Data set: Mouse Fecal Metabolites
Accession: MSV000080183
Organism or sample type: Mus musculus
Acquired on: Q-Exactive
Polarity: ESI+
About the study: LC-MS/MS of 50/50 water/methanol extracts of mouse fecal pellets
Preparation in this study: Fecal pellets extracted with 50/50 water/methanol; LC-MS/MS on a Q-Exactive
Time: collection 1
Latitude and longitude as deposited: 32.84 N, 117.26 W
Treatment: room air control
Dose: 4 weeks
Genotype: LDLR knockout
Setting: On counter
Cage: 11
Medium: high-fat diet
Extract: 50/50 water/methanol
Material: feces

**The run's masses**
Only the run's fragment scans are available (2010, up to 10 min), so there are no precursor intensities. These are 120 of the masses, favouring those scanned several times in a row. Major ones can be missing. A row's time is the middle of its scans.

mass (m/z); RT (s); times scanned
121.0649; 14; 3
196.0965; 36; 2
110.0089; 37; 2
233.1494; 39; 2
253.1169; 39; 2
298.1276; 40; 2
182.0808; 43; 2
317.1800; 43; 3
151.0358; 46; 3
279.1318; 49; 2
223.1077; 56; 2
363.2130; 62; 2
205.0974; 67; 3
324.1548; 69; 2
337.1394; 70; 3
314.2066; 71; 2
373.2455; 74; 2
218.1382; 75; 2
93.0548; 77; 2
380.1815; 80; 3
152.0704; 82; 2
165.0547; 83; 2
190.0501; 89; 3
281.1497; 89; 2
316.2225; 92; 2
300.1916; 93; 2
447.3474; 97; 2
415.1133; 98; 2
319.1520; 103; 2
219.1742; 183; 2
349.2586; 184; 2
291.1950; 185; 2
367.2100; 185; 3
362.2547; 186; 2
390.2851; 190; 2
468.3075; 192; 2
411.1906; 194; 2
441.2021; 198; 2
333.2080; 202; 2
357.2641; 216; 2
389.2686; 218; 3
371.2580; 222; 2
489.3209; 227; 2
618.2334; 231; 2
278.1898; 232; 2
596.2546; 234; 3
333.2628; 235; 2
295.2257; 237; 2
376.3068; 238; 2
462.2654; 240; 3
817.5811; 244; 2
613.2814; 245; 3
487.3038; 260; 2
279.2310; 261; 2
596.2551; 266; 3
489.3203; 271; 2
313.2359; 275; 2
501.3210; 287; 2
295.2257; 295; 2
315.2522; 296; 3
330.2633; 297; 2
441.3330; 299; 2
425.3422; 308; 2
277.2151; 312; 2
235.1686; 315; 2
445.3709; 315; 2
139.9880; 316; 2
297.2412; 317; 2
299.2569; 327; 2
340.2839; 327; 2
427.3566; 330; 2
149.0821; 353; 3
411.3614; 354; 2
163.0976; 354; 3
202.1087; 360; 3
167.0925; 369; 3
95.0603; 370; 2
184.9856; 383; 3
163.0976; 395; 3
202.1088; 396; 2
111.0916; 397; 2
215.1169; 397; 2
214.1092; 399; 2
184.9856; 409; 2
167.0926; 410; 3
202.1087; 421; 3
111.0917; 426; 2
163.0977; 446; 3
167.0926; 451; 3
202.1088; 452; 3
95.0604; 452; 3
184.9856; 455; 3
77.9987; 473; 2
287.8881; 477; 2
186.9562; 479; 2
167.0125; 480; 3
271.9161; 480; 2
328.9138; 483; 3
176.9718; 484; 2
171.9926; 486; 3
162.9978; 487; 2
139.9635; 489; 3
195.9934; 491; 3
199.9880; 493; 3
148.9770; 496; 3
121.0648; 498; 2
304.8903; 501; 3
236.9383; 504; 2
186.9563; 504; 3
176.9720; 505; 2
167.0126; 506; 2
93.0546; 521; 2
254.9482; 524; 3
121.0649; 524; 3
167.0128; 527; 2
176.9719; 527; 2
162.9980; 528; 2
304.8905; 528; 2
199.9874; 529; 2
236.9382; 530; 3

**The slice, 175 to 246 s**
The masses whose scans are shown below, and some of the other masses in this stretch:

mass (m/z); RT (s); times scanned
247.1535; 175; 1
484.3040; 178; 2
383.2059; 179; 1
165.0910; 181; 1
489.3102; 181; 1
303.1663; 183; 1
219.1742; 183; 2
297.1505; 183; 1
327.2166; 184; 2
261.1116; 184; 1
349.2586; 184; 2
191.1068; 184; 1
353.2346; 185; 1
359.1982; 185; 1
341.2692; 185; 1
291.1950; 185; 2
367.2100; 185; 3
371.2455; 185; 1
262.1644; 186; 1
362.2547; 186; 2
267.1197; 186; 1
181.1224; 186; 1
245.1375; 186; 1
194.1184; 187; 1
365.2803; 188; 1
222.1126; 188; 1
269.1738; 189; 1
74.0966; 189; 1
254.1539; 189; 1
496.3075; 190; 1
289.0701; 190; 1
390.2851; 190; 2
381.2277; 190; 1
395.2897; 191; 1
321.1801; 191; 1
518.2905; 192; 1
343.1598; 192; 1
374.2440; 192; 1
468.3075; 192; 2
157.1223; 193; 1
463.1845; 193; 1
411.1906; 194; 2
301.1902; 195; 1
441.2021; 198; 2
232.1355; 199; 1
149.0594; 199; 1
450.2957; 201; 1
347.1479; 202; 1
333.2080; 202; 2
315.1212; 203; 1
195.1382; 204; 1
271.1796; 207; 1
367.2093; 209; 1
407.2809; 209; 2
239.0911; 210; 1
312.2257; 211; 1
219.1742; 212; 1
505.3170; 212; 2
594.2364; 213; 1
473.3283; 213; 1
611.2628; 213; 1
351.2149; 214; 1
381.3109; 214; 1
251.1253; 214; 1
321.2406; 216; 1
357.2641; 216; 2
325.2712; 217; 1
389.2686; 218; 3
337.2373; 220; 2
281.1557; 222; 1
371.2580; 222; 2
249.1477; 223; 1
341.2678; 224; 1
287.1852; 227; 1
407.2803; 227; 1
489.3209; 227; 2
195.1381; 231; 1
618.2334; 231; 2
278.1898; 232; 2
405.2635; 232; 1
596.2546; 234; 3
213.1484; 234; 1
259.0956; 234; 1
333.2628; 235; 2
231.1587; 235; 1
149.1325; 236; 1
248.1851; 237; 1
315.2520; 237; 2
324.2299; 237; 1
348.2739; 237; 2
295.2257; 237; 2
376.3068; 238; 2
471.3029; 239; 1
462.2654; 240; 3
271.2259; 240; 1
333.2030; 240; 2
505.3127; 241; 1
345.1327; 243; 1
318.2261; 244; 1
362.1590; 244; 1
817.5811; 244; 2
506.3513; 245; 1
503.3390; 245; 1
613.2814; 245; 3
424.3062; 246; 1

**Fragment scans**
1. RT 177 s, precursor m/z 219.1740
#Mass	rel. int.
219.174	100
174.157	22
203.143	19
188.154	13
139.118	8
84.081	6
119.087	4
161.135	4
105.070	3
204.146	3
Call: Fragments with one fitting formula: 105.070 C8H9+.

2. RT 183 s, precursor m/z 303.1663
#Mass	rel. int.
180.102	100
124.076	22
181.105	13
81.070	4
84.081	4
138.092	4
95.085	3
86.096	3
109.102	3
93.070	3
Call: Formula candidates: C12H23N4O5+, score 0.18.

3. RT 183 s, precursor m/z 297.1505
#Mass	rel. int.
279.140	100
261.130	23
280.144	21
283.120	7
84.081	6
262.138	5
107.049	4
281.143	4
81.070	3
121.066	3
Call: Ion formula probably C19H21O3+. This scan alone may not settle the call.

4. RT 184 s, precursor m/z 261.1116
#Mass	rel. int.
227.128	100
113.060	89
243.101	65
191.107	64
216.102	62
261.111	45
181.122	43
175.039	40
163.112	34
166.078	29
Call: C15H17O4+; most likely C15H16O4 as [M+H]+. No structure assigned.
Peak formulas, by exact mass: 261.111 C15H17O4+ (precursor) | 243.101 C15H15O3+ (loss of H2O) | 191.107 C12H15O2+ (loss of C3H2O2) | 175.039 C10H7O3+ (loss of C5H10O) | 163.112 C11H15O+ (loss of C4H2O3) | 113.060 C6H9O2+

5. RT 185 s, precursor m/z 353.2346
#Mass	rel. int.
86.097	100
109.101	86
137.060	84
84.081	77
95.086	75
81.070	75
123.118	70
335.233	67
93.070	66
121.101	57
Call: Fragments with one fitting formula: 121.101 C9H13+, 109.101 C8H13+, 95.086 C7H11+, 93.070 C7H9+, 86.097 C5H12N+, 84.081 C5H10N+, 81.070 C6H9+. Possible markers: 86.097 (leucine or isoleucine immonium), 84.081 (lysine or pipecolate immonium).

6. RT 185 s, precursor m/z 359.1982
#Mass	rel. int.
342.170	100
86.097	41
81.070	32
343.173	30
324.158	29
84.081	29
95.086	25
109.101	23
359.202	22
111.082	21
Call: Composition C20H27N2O4+; not identified further. This scan alone may not settle the call.
Peak formulas, by exact mass: 342.170 C20H24NO4+ (loss of NH3) | 324.158 C20H22NO3+ (loss of H2O + NH3) | 111.082 C7H11O+ | 109.101 C8H13+ | 95.086 C7H11+ | 86.097 C5H12N+ | 84.081 C5H10N+ | 81.070 C6H9+

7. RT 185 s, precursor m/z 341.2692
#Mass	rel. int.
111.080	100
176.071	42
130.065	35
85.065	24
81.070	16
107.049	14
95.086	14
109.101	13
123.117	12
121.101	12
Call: Fragments with one fitting formula: 130.065 C9H8N+, 123.117 C9H15+, 121.101 C9H13+, 109.101 C8H13+, 95.086 C7H11+, 81.070 C6H9+. Possible markers: 130.065 (indole methylene).

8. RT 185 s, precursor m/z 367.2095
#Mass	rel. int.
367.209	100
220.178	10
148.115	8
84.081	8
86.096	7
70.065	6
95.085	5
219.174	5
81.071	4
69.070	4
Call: Fragments with one fitting formula: 95.085 C7H11+, 86.096 C5H12N+, 84.081 C5H10N+, 81.071 C6H9+, 70.065 C4H8N+, 69.070 C5H9+. Possible markers: 86.096 (leucine or isoleucine immonium), 84.081 (lysine or pipecolate immonium), 70.065 (proline immonium).

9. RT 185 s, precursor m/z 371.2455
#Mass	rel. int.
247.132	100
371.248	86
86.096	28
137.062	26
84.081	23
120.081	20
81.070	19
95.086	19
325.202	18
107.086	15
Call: Precursor loses C2H6O to 325.202. Fragments with one fitting formula: 120.081 C8H10N+, 107.086 C8H11+, 95.086 C7H11+, 86.096 C5H12N+, 84.081 C5H10N+, 81.070 C6H9+. Possible markers: 120.081 (phenylalanine immonium), 86.096 (leucine or isoleucine immonium), 84.081 (lysine or pipecolate immonium).

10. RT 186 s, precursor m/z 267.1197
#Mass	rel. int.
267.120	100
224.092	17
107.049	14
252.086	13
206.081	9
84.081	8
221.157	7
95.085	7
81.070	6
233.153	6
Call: Fragments with one fitting formula: 95.085 C7H11+, 84.081 C5H10N+, 81.070 C6H9+. Possible markers: 84.081 (lysine or pipecolate immonium).

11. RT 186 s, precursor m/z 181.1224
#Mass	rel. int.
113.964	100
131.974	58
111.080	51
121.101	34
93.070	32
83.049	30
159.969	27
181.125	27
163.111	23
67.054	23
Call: Composition C11H17O2+; not identified further.
Peak formulas, by exact mass: 163.111 C11H15O+ (loss of H2O) | 121.101 C9H13+ (loss of C2H4O2) | 111.080 C7H11O+ (loss of C4H6O) | 93.070 C7H9+ (loss of C4H8O2) | 83.049 C5H7O+ (loss of C6H10O) | 67.054 C5H7+

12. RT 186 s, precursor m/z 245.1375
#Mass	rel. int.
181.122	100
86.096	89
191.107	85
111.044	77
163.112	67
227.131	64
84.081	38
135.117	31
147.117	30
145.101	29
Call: Precursor loses 3 H2O to 191.107, CH2O2 + H2O to 181.122. Fragments with one fitting formula: 147.117 C11H15+, 145.101 C11H13+, 135.117 C10H15+, 86.096 C5H12N+, 84.081 C5H10N+. Possible markers: 86.096 (leucine or isoleucine immonium), 84.081 (lysine or pipecolate immonium).

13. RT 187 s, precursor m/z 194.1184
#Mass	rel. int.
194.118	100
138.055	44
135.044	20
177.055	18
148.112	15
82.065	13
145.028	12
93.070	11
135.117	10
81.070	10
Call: C11H16NO2+; most likely C11H15NO2 as [M+H]+. No structure assigned.
Peak formulas, by exact mass: 194.118 C11H16NO2+ (precursor) | 148.112 C10H14N+ (loss of CH2O2) | 138.055 C7H8NO2+ (loss of C4H8) | 135.117 C10H15+ (loss of CHNO2) | 135.044 C8H7O2+ (loss of C3H9N) | 93.070 C7H9+ | 82.065 C5H8N+ | 81.070 C6H9+

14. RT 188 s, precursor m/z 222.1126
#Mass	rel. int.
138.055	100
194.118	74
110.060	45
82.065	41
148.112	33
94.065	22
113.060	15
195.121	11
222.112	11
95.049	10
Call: C12H16NO3+; most likely C12H15NO3 as [M+H]+. No structure assigned.
Peak formulas, by exact mass: 222.112 C12H16NO3+ (precursor) | 194.118 C11H16NO2+ (loss of CO) | 148.112 C10H14N+ (loss of C2H2O3) | 138.055 C7H8NO2+ (loss of C5H8O) | 113.060 C6H9O2+ | 110.060 C6H8NO+ | 95.049 C6H7O+ | 94.065 C6H8N+ | 82.065 C5H8N+

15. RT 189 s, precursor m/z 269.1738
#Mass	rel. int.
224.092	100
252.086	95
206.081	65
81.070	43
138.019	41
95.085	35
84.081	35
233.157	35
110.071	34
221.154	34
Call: Fragments with one fitting formula: 95.085 C7H11+, 84.081 C5H10N+, 81.070 C6H9+. Possible markers: 84.081 (lysine or pipecolate immonium).

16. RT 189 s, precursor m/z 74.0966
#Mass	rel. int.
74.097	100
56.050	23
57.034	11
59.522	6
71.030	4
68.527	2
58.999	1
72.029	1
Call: Ion formula probably C4H12N+. This scan alone may not settle the call.

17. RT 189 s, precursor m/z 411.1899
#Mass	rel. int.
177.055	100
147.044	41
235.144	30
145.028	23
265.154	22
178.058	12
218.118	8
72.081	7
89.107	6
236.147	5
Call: [M+H]+ of C23H26N2O5, probably COc1cc(C=CC(=O)NCCCCNC(=O)C=Cc2ccc(O)cc2)ccc1O. Likely class: Cinnamic acids and derivatives.
Peak formulas, by exact mass: 265.154 C14H21N2O3+ | 235.144 C13H19N2O2+ (piece *NCCCCNC(=O)C=Cc1ccc(O)cc1) | 218.118 C13H16NO2+ (piece *CCCCNC(=O)C=Cc1ccc(O)cc1) | 177.055 C10H9O3+ feruloyl acylium | 147.044 C9H7O2+ coumaroyl acylium | 145.028 C9H5O2+ | 89.107 C4H13N2+ | 72.081 C4H10N+
Structure candidates for C23H26N2O5 [M+H]+, most likely first: COc1cc(C=CC(=O)NCCCCNC(=O)C=Cc2ccc(O)cc2)ccc1O (0.71) | Coumaroyl feruloylputrescine, COc1cc(C=CC(=O)N(CCCCN)C(=O)C=Cc2ccc(O)cc2)ccc1O (0.04) | not listed (0.25)

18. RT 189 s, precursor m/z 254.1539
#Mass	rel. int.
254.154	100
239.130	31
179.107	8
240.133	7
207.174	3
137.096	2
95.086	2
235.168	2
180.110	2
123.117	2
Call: Ion formula probably C17H20NO+.
Peak formulas, by exact mass: 254.154 C17H20NO+ (precursor) | 137.096 C9H13O+ | 123.117 C9H15+ | 95.086 C7H11+

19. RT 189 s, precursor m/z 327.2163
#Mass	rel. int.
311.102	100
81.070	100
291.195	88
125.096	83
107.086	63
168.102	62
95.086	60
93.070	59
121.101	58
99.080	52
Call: Precursor loses 2 H2O to 291.195. Fragments with one fitting formula: 121.101 C9H13+, 107.086 C8H11+, 95.086 C7H11+, 93.070 C7H9+, 81.070 C6H9+.

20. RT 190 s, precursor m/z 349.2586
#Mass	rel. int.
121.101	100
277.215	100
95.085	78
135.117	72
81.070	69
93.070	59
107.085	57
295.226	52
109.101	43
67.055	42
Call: Precursor loses 3 H2O to 295.226. Fragments with one fitting formula: 135.117 C10H15+, 121.101 C9H13+, 109.101 C8H13+, 107.085 C8H11+, 95.085 C7H11+, 93.070 C7H9+, 81.070 C6H9+, 67.055 C5H7+.

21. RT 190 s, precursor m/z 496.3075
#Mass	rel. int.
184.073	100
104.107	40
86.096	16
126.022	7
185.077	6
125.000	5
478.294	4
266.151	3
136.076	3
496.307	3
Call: Lipid PC 15:0 (C23H46NO8P, [M+H]+); chains and positions are not fixed.
Peak formulas, by exact mass: 496.307 C23H47NO8P+ (precursor) | 184.073 C5H15NO4P+ | 125.000 C2H6O4P+ | 104.107 C5H14NO+ | 86.096 C5H12N+

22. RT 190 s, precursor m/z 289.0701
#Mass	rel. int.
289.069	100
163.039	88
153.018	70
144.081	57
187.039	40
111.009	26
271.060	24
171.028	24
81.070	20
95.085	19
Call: Precursor loses H2O to 271.060. Fragments with one fitting formula: 111.009 C5H3O3+, 95.085 C7H11+, 81.070 C6H9+.

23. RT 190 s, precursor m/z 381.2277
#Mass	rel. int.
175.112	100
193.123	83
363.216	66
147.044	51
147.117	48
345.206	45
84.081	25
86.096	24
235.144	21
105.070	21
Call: Formula candidates: C22H29N4O2+, score 0.44. Precursor loses H2O to 363.216, 2 H2O to 345.206. Fragments with one fitting formula: 147.117 C11H15+, 105.070 C8H9+, 86.096 C5H12N+, 84.081 C5H10N+. Possible markers: 86.096 (leucine or isoleucine immonium), 84.081 (lysine or pipecolate immonium).

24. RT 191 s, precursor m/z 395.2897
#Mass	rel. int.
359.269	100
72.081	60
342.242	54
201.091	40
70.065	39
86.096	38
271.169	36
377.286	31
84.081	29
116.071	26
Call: C22H39N2O4+; most likely C22H38N2O4 as [M+H]+. No structure assigned.
Peak formulas, by exact mass: 359.269 C22H35N2O2+ (loss of 2 H2O) | 342.242 C22H32NO2+ (loss of 2 H2O + NH3) | 201.091 C13H13O2+ | 116.071 C5H10NO2+ | 86.096 C5H12N+ | 84.081 C5H10N+ | 72.081 C4H10N+ | 70.065 C4H8N+

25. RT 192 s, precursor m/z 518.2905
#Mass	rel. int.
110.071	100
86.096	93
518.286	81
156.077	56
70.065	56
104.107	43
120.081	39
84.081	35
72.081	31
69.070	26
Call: Comes out with scan 21, and the two masses fit one molecule, C23H46NO8P, as [M+H]+ there and [M+Na]+ here. Going by this scan only: Fragments with one fitting formula: 120.081 C8H10N+, 104.107 C5H14NO+, 86.096 C5H12N+, 84.081 C5H10N+, 72.081 C4H10N+, 70.065 C4H8N+, 69.070 C5H9+. Possible markers: 120.081 (phenylalanine immonium), 104.107 (choline), 86.096 (leucine or isoleucine immonium).

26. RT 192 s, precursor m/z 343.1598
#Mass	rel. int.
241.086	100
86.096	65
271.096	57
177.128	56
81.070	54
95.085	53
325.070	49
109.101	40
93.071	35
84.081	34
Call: Fragments with one fitting formula: 109.101 C8H13+, 95.085 C7H11+, 93.071 C7H9+, 86.096 C5H12N+, 84.081 C5H10N+, 81.070 C6H9+. Possible markers: 86.096 (leucine or isoleucine immonium), 84.081 (lysine or pipecolate immonium).

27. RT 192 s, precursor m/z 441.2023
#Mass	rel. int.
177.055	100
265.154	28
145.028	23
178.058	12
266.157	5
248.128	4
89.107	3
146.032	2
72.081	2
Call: Diferuloyl putrescine, C24H28N2O6, [M+H]+, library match (level 2). SMILES COc1cc(C=CC(=O)NCCCCNC(=O)C=Cc2ccc(O)c(OC)c2)ccc1O. Compound class: Benzenoids > Phenols.
Peak formulas, by exact mass: 265.154 C14H21N2O3+ (piece *NCCCCNC(=O)C=Cc1ccc(O)c(OC)c1) | 248.128 C14H18NO3+ (piece *CCCCNC(=O)C=Cc1ccc(O)c(OC)c1) | 177.055 C10H9O3+ feruloyl acylium | 145.028 C9H5O2+

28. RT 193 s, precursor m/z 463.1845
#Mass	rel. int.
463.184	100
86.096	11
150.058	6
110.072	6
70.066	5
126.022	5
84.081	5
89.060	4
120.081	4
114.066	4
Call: Comes out with scan 27, and the two masses fit one molecule, C24H28N2O6, as [M+H]+ there and [M+Na]+ here. [M+Na]+ of C24H28N2O6, probably Diferuloyl putrescine, COc1cc(C=CC(=O)NCCCCNC(=O)C=Cc2ccc(O)c(OC)c2)ccc1O. Likely class: Cinnamic acids and derivatives. This ion alone may not settle the call.
Peak formulas, by exact mass: 463.184 C24H28N2NaO6+ (precursor) | 120.081 C8H10N+ | 86.096 C5H12N+ | 84.081 C5H10N+ | 70.066 C4H8N+

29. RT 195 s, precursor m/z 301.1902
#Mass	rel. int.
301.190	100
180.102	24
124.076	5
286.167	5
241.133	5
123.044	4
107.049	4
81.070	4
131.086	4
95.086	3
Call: Formula candidates: C18H25N2O2+, score 0.56. If right, neutral C18H24N2O2, [M+H]+. If C18H25N2O2+: peaks explained: 241.133 C15H17N2O+, 180.102 C10H14NO2+, 131.086 C10H11+, 124.076 C7H10NO+, 123.044 C7H7O2+, 107.049 C7H7O+, 95.086 C7H11+, 81.070 C6H9+.

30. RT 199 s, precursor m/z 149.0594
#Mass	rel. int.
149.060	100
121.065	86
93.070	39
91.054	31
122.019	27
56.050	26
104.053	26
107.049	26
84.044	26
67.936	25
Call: Composition C9H9O2+; not identified further.

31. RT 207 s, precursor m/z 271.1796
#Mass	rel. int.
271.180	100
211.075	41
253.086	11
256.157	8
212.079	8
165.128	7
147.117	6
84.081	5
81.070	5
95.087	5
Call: Fragments with one fitting formula: 147.117 C11H15+, 95.087 C7H11+, 84.081 C5H10N+, 81.070 C6H9+.

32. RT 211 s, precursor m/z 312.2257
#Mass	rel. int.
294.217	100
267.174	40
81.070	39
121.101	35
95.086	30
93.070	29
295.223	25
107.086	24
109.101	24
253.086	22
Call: Precursor loses H2O to 294.217. Fragments with one fitting formula: 121.101 C9H13+, 109.101 C8H13+, 107.086 C8H11+, 95.086 C7H11+, 93.070 C7H9+, 81.070 C6H9+.

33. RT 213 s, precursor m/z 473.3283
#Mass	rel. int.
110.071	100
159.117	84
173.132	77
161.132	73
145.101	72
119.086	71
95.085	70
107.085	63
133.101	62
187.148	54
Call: Fragments with one fitting formula: 173.132 C13H17+, 161.132 C12H17+, 159.117 C12H15+, 145.101 C11H13+, 133.101 C10H13+, 119.086 C9H11+, 107.085 C8H11+, 95.085 C7H11+.

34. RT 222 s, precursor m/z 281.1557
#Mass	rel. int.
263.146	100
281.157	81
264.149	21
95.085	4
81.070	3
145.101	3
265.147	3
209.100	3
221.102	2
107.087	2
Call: Formula candidates: C16H25O2S+, score 0.24. Precursor loses H2O to 263.146.

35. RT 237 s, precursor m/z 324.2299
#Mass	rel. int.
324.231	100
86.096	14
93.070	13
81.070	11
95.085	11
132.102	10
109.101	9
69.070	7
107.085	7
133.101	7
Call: Formula candidates: C22H30NO+, score 0.08. Fragments with one fitting formula: 133.101 C10H13+, 109.101 C8H13+, 107.085 C8H11+, 95.085 C7H11+, 93.070 C7H9+, 86.096 C5H12N+, 81.070 C6H9+, 69.070 C5H9+. Possible markers: 86.096 (leucine or isoleucine immonium).

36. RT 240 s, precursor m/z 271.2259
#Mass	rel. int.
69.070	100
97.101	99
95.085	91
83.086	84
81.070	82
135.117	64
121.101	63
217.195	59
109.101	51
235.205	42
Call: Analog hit: 16-hydroxypalmitic acid | O=C(O)CCCCCCCCCCCCCCCO | [M+H]+ | delta -2.0157 | -H2. Likely C16H30O3, observed as [M+H]+. Most simply two fewer hydrogens (one more ring or double bond), position undetermined. The scaffold is a hypothesis.
Peak formulas, by exact mass: 235.205 C16H27O+ (loss of 2 H2O) | 217.195 C16H25+ (loss of 3 H2O) | 135.117 C10H15+ | 121.101 C9H13+ | 109.101 C8H13+ | 97.101 C7H13+ | 95.085 C7H11+ | 83.086 C6H11+ | 81.070 C6H9+ | 69.070 C5H9+

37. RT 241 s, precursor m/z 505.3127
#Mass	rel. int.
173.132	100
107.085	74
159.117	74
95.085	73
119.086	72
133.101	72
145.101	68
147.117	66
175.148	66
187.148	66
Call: C29H45O7+; most likely C29H44O7 as [M+H]+. No structure assigned.
Peak formulas, by exact mass: 187.148 C14H19+ | 175.148 C13H19+ | 173.132 C13H17+ | 159.117 C12H15+ | 147.117 C11H15+ | 145.101 C11H13+ | 133.101 C10H13+ | 119.086 C9H11+ | 107.085 C8H11+ | 95.085 C7H11+

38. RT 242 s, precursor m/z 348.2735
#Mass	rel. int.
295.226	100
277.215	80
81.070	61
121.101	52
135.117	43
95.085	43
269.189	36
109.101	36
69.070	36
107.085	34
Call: C18H38NO5+; most likely C18H34O5 as [M+NH4]+. No structure assigned.
Peak formulas, by exact mass: 295.226 C18H31O3+ (loss of 2 H2O + NH3) | 277.215 C18H29O2+ | 135.117 C10H15+ | 121.101 C9H13+ | 109.101 C8H13+ | 107.085 C8H11+ | 95.085 C7H11+ | 81.070 C6H9+ | 69.070 C5H9+
Structure candidates for C18H34O5 [M+NH4]+, most likely first: 9-hydroxy-9-(4-hydroxy-5-pentyloxolan-2-yl)nonanoic acid, CCCCCC1OC(C(O)CCCCCCCC(=O)O)CC1O (0.08) | not listed (0.92)

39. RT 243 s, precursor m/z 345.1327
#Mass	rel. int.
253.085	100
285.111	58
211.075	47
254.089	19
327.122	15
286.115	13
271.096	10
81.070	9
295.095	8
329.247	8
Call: C19H21O6+; most likely C19H20O6 as [M+H]+. No structure assigned.
Peak formulas, by exact mass: 327.122 C19H19O5+ (loss of H2O) | 295.095 C18H15O4+ | 285.111 C17H17O4+ (loss of C2H4O2) | 271.096 C16H15O4+ (loss of C3H6O2) | 253.085 C16H13O3+ (loss of C3H8O3) | 211.075 C14H11O2+ | 81.070 C6H9+

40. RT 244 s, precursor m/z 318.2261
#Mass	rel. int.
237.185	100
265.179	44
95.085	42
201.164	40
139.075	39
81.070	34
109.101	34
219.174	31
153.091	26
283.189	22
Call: C16H32NO5+; most likely C16H28O5 as [M+NH4]+. No structure assigned.
Peak formulas, by exact mass: 283.189 C16H27O4+ (loss of H2O + NH3) | 265.179 C16H25O3+ (loss of 2 H2O + NH3) | 237.185 C15H25O2+ | 219.174 C15H23O+ | 201.164 C15H21+ | 153.091 C9H13O2+ | 139.075 C8H11O2+ | 109.101 C8H13+ | 95.085 C7H11+ | 81.070 C6H9+

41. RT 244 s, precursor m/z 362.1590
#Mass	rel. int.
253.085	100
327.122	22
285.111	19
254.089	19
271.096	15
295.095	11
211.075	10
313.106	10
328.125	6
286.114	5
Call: Elutes with scan 39, and together they fit one molecule, C19H20O6, as [M+H]+ there and [M+NH4]+ here. The ion is then C19H24NO6+.
Peak formulas, by exact mass: 327.122 C19H19O5+ (loss of H2O + NH3) | 313.106 C18H17O5+ | 295.095 C18H15O4+ | 285.111 C17H17O4+ (loss of C2H7NO2) | 271.096 C16H15O4+ (loss of C3H9NO2) | 253.085 C16H13O3+ | 211.075 C14H11O2+
Structure candidates for C19H20O6 [M+NH4]+, most likely first: COC(=O)CCc1ccc(O)c(-c2cc(CCC(=O)O)ccc2O)c1 (in silico) (0.07) | COC(=O)CCc1ccc(Oc2cc(CCC(=O)O)ccc2O)cc1 (in silico) (0.03) | not listed (0.90)

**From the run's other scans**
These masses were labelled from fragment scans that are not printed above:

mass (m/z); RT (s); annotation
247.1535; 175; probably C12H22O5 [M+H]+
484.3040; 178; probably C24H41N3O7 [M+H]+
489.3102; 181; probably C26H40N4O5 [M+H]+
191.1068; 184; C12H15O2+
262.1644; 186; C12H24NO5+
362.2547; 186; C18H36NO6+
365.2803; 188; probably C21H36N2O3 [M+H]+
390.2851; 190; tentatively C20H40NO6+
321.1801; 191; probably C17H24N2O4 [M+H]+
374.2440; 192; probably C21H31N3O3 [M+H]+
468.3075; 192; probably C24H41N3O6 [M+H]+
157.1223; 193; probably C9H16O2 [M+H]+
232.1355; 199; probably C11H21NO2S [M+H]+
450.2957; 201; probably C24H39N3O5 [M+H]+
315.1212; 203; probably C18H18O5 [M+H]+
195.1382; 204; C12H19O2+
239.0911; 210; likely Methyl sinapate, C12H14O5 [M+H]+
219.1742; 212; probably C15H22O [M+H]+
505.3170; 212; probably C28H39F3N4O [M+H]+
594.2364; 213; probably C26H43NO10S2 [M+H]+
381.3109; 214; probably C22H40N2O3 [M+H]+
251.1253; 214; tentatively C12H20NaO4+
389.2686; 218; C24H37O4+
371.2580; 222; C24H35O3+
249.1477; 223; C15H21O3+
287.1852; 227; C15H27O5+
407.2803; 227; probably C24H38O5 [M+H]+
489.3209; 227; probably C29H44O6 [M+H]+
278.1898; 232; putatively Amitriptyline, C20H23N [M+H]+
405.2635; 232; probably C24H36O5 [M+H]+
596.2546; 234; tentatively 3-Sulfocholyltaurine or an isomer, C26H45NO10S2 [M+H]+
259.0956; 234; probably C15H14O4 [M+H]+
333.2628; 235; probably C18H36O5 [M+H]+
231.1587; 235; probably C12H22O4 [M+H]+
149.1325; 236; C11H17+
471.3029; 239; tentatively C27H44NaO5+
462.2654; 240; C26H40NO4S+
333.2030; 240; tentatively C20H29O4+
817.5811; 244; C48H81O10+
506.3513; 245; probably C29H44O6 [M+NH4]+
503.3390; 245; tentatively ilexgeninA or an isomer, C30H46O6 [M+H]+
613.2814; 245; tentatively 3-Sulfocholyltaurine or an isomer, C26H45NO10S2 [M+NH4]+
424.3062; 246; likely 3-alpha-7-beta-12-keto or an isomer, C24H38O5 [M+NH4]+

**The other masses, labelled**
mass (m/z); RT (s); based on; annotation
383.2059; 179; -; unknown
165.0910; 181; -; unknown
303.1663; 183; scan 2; unknown
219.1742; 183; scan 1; unknown
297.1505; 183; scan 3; tentatively C19H21O3+
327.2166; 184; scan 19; unknown
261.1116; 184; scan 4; probably C15H16O4 [M+H]+
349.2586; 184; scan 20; unknown
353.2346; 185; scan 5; unknown
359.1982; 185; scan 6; probably C20H27N2O4+
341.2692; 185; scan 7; unknown
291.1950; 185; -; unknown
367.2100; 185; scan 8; unknown
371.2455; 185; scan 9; unknown
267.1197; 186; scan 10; unknown
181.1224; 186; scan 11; C11H17O2+
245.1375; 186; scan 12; unknown
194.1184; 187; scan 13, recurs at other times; probably C11H15NO2 [M+H]+ (perhaps background, or a peak's tail)
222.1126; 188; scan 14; probably C12H15NO3 [M+H]+
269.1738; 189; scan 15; unknown
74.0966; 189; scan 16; tentatively C4H12N+
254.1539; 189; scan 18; tentatively C17H20NO+
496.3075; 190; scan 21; PC 15:0, C23H46NO8P [M+H]+
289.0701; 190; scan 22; unknown
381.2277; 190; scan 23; unknown
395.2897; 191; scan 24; probably C22H38N2O4 [M+H]+
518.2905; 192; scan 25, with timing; probably [M+Na]+ of the molecule that gives 496.3075 (PC 15:0)
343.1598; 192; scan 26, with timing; probably [M+Na]+ of the molecule that gives 321.1801 (C17H24N2O4)
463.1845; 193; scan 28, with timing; probably [M+Na]+ of the molecule that gives 441.2021 (putatively Diferuloyl putrescine)
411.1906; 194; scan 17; likely COc1cc(C=CC(=O)NCCCCNC(=O)C=Cc2ccc(O)cc2)ccc1O, C23H26N2O5 [M+H]+
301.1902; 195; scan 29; unknown
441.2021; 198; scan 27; putatively Diferuloyl putrescine, C24H28N2O6 [M+H]+
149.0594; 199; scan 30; probably C9H9O2+
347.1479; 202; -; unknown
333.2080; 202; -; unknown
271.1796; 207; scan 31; unknown
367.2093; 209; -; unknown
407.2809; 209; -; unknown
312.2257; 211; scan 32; unknown
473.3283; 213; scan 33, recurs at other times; unknown (perhaps background, or a peak's tail)
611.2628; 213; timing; probably [M+NH4]+ of the molecule that gives 594.2364 (C26H43NO10S2)
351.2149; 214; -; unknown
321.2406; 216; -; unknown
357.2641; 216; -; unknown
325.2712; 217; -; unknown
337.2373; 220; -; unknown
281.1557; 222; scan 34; unknown
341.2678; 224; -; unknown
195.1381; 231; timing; probably [M+H-2H2O]+ of the molecule that gives 231.1587 (C12H22O4)
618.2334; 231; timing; probably [M+Na]+ of the molecule that gives 596.2546 (tentatively 3-Sulfocholyltaurine or an isomer)
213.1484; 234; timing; probably [M+H-H2O]+ of the molecule that gives 231.1587 (C12H22O4)
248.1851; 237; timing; probably [M+NH4]+ of the molecule that gives 231.1587 (C12H22O4)
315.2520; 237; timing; probably [M+H-H2O]+ of the molecule that gives 333.2628 (C18H36O5)
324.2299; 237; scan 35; unknown
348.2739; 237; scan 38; probably C18H34O5 [M+NH4]+
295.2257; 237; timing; probably [M+H-2H2O]+ of the molecule that gives 348.2739 (C18H34O5)
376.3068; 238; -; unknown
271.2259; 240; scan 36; probably C16H30O3 [M+H]+
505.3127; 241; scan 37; probably C29H44O7 [M+H]+
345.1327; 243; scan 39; probably C19H20O6 [M+H]+
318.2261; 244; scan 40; probably C16H28O5 [M+NH4]+
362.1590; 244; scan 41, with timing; probably [M+NH4]+ of the molecule that gives 345.1327 (C19H20O6)

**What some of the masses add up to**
- At 190 s, 2 masses probably come from one molecule, PC 15:0 (C23H46NO8P): 496.3075 [M+H]+ and 518.2905 [M+Na]+.
- At 191 s, 2 masses probably come from one molecule, C17H24N2O4: 321.1801 [M+H]+ and 343.1598 [M+Na]+.
- At 198 s, 2 masses probably come from one molecule, putatively Diferuloyl putrescine (C24H28N2O6): 441.2021 [M+H]+ and 463.1845 [M+Na]+.
- At 213 s, 2 masses probably come from one molecule, C26H43NO10S2: 594.2364 [M+H]+ and 611.2628 [M+NH4]+.
- At 234 s, 2 masses probably come from one molecule, tentatively 3-Sulfocholyltaurine or an isomer (C26H45NO10S2): 596.2546 [M+H]+ and 618.2334 [M+Na]+.
- At 235 s, 2 masses probably come from one molecule, C18H36O5: 333.2628 [M+H]+ and 315.2520 [M+H-H2O]+.
- At 235 s, 4 masses probably come from one molecule, C12H22O4: 231.1587 [M+H]+, 248.1851 [M+NH4]+, 213.1484 [M+H-H2O]+ and 195.1381 [M+H-2H2O]+.
- At 237 s, 2 masses probably come from one molecule, C18H34O5: 348.2739 [M+NH4]+ and 295.2257 [M+H-2H2O]+.
- At 243 s, 2 masses probably come from one molecule, C19H20O6: 345.1327 [M+H]+ and 362.1590 [M+NH4]+.